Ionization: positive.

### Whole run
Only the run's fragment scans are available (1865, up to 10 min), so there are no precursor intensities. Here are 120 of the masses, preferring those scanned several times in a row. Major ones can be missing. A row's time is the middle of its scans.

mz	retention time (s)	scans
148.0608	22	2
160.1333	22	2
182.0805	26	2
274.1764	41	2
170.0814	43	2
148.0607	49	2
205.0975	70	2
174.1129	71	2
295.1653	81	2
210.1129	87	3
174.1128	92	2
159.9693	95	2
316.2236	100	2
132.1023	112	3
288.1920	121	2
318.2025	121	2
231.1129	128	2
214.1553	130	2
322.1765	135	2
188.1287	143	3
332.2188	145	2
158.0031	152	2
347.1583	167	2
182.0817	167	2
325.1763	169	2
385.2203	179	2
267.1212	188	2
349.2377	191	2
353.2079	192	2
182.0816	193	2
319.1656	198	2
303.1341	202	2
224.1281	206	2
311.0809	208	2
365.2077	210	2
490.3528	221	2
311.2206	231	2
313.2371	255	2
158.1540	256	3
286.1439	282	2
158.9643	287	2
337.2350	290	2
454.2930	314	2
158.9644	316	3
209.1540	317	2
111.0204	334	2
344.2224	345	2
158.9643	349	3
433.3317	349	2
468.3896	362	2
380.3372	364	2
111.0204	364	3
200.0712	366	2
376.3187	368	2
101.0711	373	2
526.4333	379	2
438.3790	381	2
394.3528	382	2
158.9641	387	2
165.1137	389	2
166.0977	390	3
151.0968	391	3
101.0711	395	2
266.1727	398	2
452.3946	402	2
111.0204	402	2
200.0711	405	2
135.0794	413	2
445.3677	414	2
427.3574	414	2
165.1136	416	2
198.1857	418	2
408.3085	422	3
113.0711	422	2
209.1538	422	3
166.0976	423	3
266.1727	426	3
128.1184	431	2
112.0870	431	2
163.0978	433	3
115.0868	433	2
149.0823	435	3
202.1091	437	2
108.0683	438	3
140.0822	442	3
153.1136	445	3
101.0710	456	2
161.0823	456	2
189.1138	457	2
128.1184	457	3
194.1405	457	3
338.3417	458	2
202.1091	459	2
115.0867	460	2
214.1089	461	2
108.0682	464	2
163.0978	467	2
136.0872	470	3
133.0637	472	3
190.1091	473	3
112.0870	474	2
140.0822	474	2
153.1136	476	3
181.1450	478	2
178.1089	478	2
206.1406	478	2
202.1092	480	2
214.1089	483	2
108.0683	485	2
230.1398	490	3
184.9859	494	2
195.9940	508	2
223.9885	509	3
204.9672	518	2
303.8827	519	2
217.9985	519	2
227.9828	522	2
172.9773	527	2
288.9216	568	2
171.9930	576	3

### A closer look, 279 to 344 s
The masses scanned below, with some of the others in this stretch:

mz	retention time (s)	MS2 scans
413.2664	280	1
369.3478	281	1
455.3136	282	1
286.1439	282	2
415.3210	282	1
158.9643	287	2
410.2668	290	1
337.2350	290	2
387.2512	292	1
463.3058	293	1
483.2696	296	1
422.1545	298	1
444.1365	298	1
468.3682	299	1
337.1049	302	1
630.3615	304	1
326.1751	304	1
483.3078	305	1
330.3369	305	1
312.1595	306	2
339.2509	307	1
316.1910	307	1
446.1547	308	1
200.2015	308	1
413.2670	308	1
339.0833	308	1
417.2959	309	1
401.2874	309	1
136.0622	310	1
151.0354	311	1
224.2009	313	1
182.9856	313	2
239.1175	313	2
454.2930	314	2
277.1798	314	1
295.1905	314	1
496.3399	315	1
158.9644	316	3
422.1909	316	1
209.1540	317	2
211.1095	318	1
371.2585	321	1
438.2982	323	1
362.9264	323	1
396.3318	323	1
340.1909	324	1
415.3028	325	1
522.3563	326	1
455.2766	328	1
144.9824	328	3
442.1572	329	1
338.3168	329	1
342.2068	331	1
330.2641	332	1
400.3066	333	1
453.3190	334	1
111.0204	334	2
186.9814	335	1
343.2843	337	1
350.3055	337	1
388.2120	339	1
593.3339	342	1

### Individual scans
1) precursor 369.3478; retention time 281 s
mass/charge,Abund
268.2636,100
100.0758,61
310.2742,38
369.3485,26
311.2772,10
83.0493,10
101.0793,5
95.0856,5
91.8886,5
Ion formula probably C22H45N2O2+.
Peak formulas, by exact mass:
  m/z 83.0493 C5H7O+
  m/z 95.0856 C7H11+
  m/z 100.0758 C5H10NO+
  m/z 268.2636 C17H34NO+
  m/z 310.2742 C19H36NO2+ (C3H9N lost)
  m/z 369.3485 precursor
Candidates for C22H45N2O2 [M]+, with the chance of each:
  CCCCCCCCCCCCCC(=O)N(CCC[N+](C)(C)C)C(C)=O (in silico) (13%)
  none of these (87%)

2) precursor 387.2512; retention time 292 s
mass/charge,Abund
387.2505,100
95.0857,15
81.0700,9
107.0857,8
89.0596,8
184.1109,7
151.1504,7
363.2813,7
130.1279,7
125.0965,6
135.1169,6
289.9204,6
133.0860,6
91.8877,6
Ion formula probably C22H36NaO4+.
Peak formulas, by exact mass:
  m/z 81.0700 C6H9+
  m/z 95.0857 C7H11+
  m/z 107.0857 C8H11+
  m/z 125.0965 C8H13O+
  m/z 135.1169 C10H15+
  m/z 387.2505 precursor
Candidates for C22H36O4 [M+Na]+, with the chance of each:
  2,4-dihydroxy-6-pentadecylbenzoic acid, CCCCCCCCCCCCCCCc1cc(O)cc(O)c1C(=O)O (11%)
  2-hydroxy-5-methoxy-3-pentadecyl[1,4]benzoquinone, CCCCCCCCCCCCCCCC1=C(O)C(=O)C=C(OC)C1=O (7%)
  4-hydroxy-6-(2-oxoheptadecyl)pyran-2-one, CCCCCCCCCCCCCCCC(=O)Cc1cc(O)cc(=O)o1 (3%)
  none of these (79%)

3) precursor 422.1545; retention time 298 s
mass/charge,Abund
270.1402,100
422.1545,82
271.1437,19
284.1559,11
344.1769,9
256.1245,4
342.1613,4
[M+H]+ of C20H24FN3O4S; a weak lead is CC(C)c1nc(N(C)S(C)(=O)=O)nc(-c2ccc(F)cc2)c1C=CC1OCCO1 or something close to it.
Peak formulas, by exact mass:
  m/z 256.1245 C15H15FN3+
  m/z 270.1402 C16H17FN3+
  m/z 284.1559 C17H19FN3+
  m/z 342.1613 C19H21FN3O2+ (CH4O2S lost)
  m/z 344.1769 C19H23FN3O2+ (CH2O2S lost)
  m/z 422.1545 precursor

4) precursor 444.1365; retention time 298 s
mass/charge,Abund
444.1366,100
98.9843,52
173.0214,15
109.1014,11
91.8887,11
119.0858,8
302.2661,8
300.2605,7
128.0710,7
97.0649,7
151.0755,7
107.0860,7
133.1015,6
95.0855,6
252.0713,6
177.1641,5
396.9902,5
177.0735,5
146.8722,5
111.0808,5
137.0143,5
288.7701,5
Appears at about the same time as scan 3, and the two masses fit one molecule, C20H24FN3O4S, as [M+H]+ there and [M+Na]+ here. [M+Na]+ of C20H24FN3O4S; a weak lead is CC(C)c1nc(N(C)S(C)(=O)=O)nc(-c2ccc(F)cc2)c1C=CC1OCCO1 or something close to it. This ion alone may not settle the call.
Peak formulas, by exact mass:
  m/z 95.0855 C7H11+
  m/z 97.0649 C6H9O+
  m/z 109.1014 C8H13+
  m/z 111.0808 C7H11O+
  m/z 119.0858 C9H11+
  m/z 128.0710 C6H10NO2+
  m/z 133.1015 C10H13+
  m/z 151.0755 C9H11O2+
  m/z 177.0735 C11H13S+
  m/z 177.1641 C13H21+
  m/z 252.0713 C9H15FNO4S+
  m/z 444.1366 precursor

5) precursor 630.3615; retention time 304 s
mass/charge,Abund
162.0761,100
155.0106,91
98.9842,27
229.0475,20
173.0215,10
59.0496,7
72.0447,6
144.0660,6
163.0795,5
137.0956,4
By mass alone: 144.0660 C6H10NO3+, 72.0447 C3H6NO+, 59.0496 C3H7O+.

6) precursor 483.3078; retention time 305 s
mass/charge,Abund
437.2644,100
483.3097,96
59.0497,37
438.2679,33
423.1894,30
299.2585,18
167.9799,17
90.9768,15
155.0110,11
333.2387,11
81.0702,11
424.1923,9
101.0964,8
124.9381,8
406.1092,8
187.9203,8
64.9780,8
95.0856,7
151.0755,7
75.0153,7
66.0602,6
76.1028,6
By mass alone: 101.0964 C6H13O+, 95.0856 C7H11+, 81.0702 C6H9+, 59.0497 C3H7O+.

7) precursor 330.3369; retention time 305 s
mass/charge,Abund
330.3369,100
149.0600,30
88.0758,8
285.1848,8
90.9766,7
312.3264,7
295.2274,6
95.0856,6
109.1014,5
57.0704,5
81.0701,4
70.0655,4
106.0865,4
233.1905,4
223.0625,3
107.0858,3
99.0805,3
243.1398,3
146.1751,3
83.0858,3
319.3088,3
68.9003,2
Composition C20H44NO2+; not identified further.

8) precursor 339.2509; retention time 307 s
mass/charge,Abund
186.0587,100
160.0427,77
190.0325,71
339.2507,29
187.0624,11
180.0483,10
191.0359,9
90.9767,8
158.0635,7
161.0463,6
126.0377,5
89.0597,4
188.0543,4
Ion formula probably C18H36NaO4+. Much of the strong signal is not assigned to this ion.

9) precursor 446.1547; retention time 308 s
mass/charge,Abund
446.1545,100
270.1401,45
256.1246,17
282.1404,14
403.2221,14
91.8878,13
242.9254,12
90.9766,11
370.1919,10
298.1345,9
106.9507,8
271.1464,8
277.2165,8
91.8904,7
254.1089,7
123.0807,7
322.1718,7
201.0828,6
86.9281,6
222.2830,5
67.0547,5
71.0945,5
Ion formula probably C22H25FN3O4S+.
Peak formulas, by exact mass:
  m/z 67.0547 C5H7+
  m/z 123.0807 C8H11O+
  m/z 201.0828 C12H10FN2+
  m/z 254.1089 C15H13FN3+
  m/z 256.1246 C15H15FN3+
  m/z 270.1401 C16H17FN3+
  m/z 282.1404 C17H17FN3+
  m/z 322.1718 C20H21FN3+
  m/z 370.1919 C21H25FN3O2+ (CO2S lost)
  m/z 446.1545 precursor
Candidates, with the chance of each:
  CC(C)c1nc(N(C)S(C)(=O)=O)nc(-c2ccc(F)cc2)c1C=CC1CC=CC(=O)O1 as [M+H]+ (7%)
  CC(C)c1nc(N(C)S(C)(=O)=O)nc2c1CC(C1CC=CC(=O)O1)c1cc(F)ccc1-2 as [M+H]+ (6%)
  Rosuvastatin lactone, CC(C)c1nc(N(C)S(C)(=O)=O)nc(-c2ccc(F)cc2)c1C=CC1CC(O)CC(=O)O1 as [M+H-H2O]+ (6%)
  CC(C)c1nc(N(C)S(C)(=O)=O)nc(-c2ccc(F)cc2)c1C=CC1C=CCC(=O)O1 as [M+H]+ (in silico) (3%)
  none of these (78%)

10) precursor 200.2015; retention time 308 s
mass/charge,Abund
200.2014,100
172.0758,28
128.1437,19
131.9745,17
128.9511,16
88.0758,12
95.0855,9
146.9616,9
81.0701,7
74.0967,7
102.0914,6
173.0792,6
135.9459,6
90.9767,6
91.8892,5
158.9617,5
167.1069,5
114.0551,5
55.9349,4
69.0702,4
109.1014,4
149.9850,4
Ion formula probably C12H26NO+.

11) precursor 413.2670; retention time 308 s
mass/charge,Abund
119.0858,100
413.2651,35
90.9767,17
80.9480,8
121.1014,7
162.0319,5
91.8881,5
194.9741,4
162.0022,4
[M+Na]+ of C24H38O4; a weak lead is 7alpha-hydroxy-3-oxo-5beta-cholan-24-oate, CC(CCC(=O)O)C1CCC2C3C(O)CC4CC(=O)CCC4(C)C3CCC12C or something close to it. This scan alone may not settle the call.
Peak formulas, by exact mass:
  m/z 119.0858 C9H11+
  m/z 121.1014 C9H13+
  m/z 413.2651 precursor
Candidates for C24H38O4 [M+Na]+, with the chance of each:
  7alpha-hydroxy-3-oxo-5beta-cholan-24-oate, CC(CCC(=O)O)C1CCC2C3C(O)CC4CC(=O)CCC4(C)C3CCC12C (19%)
  CC(CCC(=O)O)C1CCC2C3CC(=O)C4CC(O)CCC4(C)C3CCC12C (12%)
  Apocholic acid, CC(CCC(=O)O)C1CCC2=C3CCC4CC(O)CCC4(C)C3CC(O)C21C (10%)
  3beta-Hydroxy-11-oxo-5beta-cholan-24-oic Acid, CC(CCC(=O)O)C1CCC2C3CCC4CC(O)CCC4(C)C3C(=O)CC12C (5%)
  none of these (54%)

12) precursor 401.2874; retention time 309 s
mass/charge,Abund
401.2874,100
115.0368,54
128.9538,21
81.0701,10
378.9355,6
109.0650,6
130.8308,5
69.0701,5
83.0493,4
Likely formula C20H42O6 ([M+Na]+, ion C20H42NaO6+). This scan alone may not settle the call.
Peak formulas, by exact mass:
  m/z 69.0701 C5H9+
  m/z 81.0701 C6H9+
  m/z 83.0493 C5H7O+
  m/z 109.0650 C7H9O+
  m/z 115.0368 C3H8NaO3+
  m/z 401.2874 precursor

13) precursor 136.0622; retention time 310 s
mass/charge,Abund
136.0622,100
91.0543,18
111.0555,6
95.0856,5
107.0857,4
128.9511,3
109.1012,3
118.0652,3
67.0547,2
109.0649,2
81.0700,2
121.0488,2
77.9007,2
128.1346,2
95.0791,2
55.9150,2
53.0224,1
Ion formula probably C5H6N5+.

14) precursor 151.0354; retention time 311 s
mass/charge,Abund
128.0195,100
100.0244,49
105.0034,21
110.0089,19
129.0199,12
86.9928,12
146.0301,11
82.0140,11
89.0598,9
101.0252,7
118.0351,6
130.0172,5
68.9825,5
Reads as magnesium adduct ion (MgC5H7N2O2+).

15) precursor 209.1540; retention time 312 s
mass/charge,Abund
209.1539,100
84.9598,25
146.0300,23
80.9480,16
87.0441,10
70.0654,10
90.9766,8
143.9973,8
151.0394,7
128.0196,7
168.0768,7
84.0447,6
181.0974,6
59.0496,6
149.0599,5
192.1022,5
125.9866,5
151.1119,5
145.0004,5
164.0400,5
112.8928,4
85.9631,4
By mass alone: 151.1119 C10H15O+, 87.0441 C4H7O2+, 59.0496 C3H7O+.

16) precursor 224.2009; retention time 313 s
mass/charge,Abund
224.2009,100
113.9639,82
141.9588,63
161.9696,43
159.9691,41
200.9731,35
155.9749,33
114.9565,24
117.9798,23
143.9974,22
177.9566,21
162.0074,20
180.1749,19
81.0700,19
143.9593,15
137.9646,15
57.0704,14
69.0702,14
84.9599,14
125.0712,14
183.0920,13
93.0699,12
Composition C14H26NO+; not identified further. Much of the strong signal is not assigned to this ion.

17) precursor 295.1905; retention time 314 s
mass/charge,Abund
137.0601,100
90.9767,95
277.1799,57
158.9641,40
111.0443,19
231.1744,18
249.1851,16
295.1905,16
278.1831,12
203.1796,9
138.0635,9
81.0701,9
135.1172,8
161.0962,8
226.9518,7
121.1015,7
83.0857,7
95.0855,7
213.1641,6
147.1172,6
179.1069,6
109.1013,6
Likely formula C17H26O4 ([M+H]+, ion C17H27O4+).
Peak formulas, by exact mass:
  m/z 81.0701 C6H9+
  m/z 83.0857 C6H11+
  m/z 95.0855 C7H11+
  m/z 109.1013 C8H13+
  m/z 111.0443 C6H7O2+
  m/z 121.1015 C9H13+
  m/z 135.1172 C10H15+
  m/z 137.0601 C8H9O2+
  m/z 147.1172 C11H15+
  m/z 161.0962 C11H13O+
  m/z 179.1069 C11H15O2+
  m/z 203.1796 C15H23+ (C2H4O4 lost)
  m/z 213.1641 C16H21+
  m/z 231.1744 C16H23O+ (CH2O2 + H2O lost)
  m/z 249.1851 C16H25O2+ (CH2O2 lost)
  m/z 277.1799 C17H25O3+ (H2O lost)
  m/z 295.1905 precursor

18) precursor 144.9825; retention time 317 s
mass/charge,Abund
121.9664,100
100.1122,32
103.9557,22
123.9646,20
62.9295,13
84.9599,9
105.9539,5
Reads as inorganic or metal-containing ion.

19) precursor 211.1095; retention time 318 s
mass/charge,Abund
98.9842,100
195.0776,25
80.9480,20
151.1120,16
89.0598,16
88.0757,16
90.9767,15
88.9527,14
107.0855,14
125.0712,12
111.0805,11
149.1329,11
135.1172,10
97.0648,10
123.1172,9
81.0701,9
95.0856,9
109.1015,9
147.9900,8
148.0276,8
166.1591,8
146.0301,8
Tentatively Di-n-butyl phosphate, CCCCOP(=O)(O)OCCCC (C8H19O4P, [M+H]+). Likely class: Organic phosphoric acids and derivatives.
Peak formulas, by exact mass:
  m/z 81.0701 C6H9+
  m/z 95.0856 C7H11+
  m/z 97.0648 C6H9O+
  m/z 98.9842 H4O4P+
  m/z 107.0855 C8H11+
  m/z 109.1015 C8H13+
  m/z 111.0805 C7H11O+
  m/z 195.0776 C7H16O4P+ (CH4 lost)
Candidates for C8H19O4P [M+H]+, with the chance of each:
  Di-n-butyl phosphate, CCCCOP(=O)(O)OCCCC (58%)
  Octyl dihydrogen phosphate, CCCCCCCCOP(=O)(O)O (7%)
  none of these (35%)

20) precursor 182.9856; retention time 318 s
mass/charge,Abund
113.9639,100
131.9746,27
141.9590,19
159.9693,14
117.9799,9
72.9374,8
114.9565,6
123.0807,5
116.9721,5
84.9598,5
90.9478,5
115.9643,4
Reads as inorganic or metal-containing ion.

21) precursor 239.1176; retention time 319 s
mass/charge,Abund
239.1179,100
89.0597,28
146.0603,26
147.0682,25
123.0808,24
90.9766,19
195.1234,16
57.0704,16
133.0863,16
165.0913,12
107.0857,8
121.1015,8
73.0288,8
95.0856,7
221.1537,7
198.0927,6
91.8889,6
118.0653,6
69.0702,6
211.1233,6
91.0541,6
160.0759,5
Ion formula probably C15H15N2O+. This scan alone may not settle the call.

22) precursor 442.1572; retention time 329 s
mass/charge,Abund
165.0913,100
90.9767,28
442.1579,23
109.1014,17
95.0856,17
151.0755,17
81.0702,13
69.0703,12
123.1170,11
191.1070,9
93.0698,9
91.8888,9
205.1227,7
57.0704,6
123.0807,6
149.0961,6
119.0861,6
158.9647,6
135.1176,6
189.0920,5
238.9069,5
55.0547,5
Formula candidates: C27H25NO3P+ 0.53; C16H28NO13+ 0.16. The first would be C27H24NO3P as [M+H]+. Assuming C27H25NO3P+: assigned product ions: 135.1176 C10H15+, 123.1170 C9H15+, 119.0861 C9H11+, 109.1014 C8H13+, 95.0856 C7H11+, 93.0698 C7H9+, 81.0702 C6H9+, 69.0703 C5H9+, 57.0704 C4H9+, 55.0547 C4H7+.

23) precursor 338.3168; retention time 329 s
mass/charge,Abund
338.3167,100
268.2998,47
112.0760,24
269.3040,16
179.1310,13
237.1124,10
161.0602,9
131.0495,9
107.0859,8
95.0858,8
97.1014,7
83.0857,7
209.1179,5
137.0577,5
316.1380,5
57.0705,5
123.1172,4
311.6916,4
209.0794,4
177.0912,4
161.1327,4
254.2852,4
By mass alone: 123.1172 C9H15+, 112.0760 C6H10NO+, 107.0859 C8H11+, 97.1014 C7H13+, 95.0858 C7H11+, 83.0857 C6H11+, 57.0705 C4H9+.

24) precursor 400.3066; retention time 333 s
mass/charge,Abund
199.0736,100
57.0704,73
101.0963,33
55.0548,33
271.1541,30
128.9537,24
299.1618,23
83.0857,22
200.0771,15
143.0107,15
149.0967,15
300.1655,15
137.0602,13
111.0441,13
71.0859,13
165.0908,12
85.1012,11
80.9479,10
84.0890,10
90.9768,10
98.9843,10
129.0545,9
Likely formula C22H38O5 ([M+NH4]+, ion C22H42NO5+).
Peak formulas, by exact mass:
  m/z 55.0548 C4H7+
  m/z 57.0704 C4H9+
  m/z 71.0859 C5H11+
  m/z 83.0857 C6H11+
  m/z 85.1012 C6H13+
  m/z 101.0963 C6H13O+
  m/z 111.0441 C6H7O2+
  m/z 129.0545 C6H9O3+
  m/z 137.0602 C8H9O2+
  m/z 149.0967 C10H13O+
  m/z 165.0908 C10H13O2+
  m/z 271.1541 C14H23O5+
Candidates for C22H38O5 [M+NH4]+, with the chance of each:
  Triton X-45(n=4), CC(C)(C)CC(C)(C)c1ccc(OCCOCCOCCOCCO)cc1 (44%)
  none of these (56%)

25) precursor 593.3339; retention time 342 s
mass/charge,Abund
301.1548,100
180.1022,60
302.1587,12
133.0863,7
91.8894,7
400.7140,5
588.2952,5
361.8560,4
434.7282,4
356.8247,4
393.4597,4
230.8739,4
Ion formula probably C33H45N4O6+. This ion alone may not settle the call.
Peak formulas, by exact mass:
  m/z 180.1022 C10H14NO2+
  m/z 301.1548 C17H21N2O3+

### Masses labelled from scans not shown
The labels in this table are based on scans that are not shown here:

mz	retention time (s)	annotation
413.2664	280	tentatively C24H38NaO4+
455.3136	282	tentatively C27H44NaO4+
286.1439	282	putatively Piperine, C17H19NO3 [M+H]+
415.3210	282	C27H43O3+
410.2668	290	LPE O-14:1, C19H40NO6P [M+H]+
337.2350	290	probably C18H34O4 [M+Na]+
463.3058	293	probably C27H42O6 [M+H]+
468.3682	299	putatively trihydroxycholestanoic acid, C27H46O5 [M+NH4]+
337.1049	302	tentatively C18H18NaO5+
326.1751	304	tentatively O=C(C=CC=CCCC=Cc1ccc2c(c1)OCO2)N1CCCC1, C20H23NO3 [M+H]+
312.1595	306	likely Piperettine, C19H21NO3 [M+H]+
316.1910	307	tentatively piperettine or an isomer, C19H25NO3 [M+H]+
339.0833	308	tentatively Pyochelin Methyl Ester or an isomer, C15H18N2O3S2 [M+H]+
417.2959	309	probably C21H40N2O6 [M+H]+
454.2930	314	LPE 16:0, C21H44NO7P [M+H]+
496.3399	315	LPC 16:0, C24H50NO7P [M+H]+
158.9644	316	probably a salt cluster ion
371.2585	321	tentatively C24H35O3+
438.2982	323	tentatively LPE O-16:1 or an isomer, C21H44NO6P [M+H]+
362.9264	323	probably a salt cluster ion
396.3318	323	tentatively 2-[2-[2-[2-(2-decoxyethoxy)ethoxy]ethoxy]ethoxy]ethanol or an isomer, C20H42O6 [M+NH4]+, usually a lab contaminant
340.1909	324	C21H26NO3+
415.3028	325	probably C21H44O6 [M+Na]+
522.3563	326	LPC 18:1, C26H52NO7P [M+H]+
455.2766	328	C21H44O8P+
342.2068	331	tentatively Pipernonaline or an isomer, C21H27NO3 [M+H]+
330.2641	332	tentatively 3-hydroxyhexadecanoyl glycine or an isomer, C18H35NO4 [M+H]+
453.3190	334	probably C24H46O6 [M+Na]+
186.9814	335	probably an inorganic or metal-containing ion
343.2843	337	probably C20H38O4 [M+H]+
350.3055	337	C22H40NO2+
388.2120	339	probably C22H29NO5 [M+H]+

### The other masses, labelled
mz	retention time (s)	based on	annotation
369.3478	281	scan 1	tentatively C22H45N2O2+
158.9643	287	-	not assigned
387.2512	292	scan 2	tentatively C22H36NaO4+
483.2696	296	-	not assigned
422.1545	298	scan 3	tentatively CC(C)c1nc(N(C)S(C)(=O)=O)nc(-c2ccc(F)cc2)c1C=CC1OCCO1 or an isomer, C20H24FN3O4S [M+H]+
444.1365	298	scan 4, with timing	probably [M+Na]+ of the molecule that gives 422.1545 (C20H24FN3O4S)
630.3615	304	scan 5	not assigned
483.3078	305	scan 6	not assigned
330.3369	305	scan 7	probably C20H44NO2+
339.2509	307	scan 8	tentatively C18H36NaO4+ (the spectrum may be mixed)
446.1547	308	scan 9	tentatively C22H25FN3O4S+
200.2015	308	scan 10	tentatively C12H26NO+
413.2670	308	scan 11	tentatively 7alpha-hydroxy-3-oxo-5beta-cholan-24-oate or an isomer, C24H38O4 [M+Na]+
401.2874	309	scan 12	probably C20H42O6 [M+Na]+
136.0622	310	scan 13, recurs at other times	tentatively C5H6N5+ (perhaps background, or a peak's tail)
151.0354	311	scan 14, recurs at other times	probably a magnesium adduct ion (perhaps background, or a peak's tail)
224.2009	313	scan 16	probably C14H26NO+ (the spectrum may be mixed)
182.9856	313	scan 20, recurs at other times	probably an inorganic or metal-containing ion (perhaps background, or a peak's tail)
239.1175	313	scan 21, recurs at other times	tentatively C15H15N2O+ (perhaps background, or a peak's tail)
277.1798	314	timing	probably [M+H-H2O]+ of the molecule that gives 295.1905 (C17H26O4)
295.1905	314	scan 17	probably C17H26O4 [M+H]+
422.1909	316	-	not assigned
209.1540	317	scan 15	not assigned
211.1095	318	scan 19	tentatively Di-n-butyl phosphate, C8H19O4P [M+H]+, usually a lab contaminant
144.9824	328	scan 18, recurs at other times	probably an inorganic or metal-containing ion (perhaps background, or a peak's tail)
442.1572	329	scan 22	not assigned
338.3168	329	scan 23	not assigned
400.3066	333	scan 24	probably C22H38O5 [M+NH4]+
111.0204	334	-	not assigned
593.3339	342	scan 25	tentatively C33H45N4O6+

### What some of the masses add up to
- At 298 s, 2 masses probably come from one molecule, tentatively CC(C)c1nc(N(C)S(C)(=O)=O)nc(-c2ccc(F)cc2)c1C=CC1OCCO1 or an isomer (C20H24FN3O4S): 422.1545 [M+H]+ and 444.1365 [M+Na]+.
- At 314 s, 2 masses probably come from one molecule, C17H26O4: 295.1905 [M+H]+ and 277.1798 [M+H-H2O]+.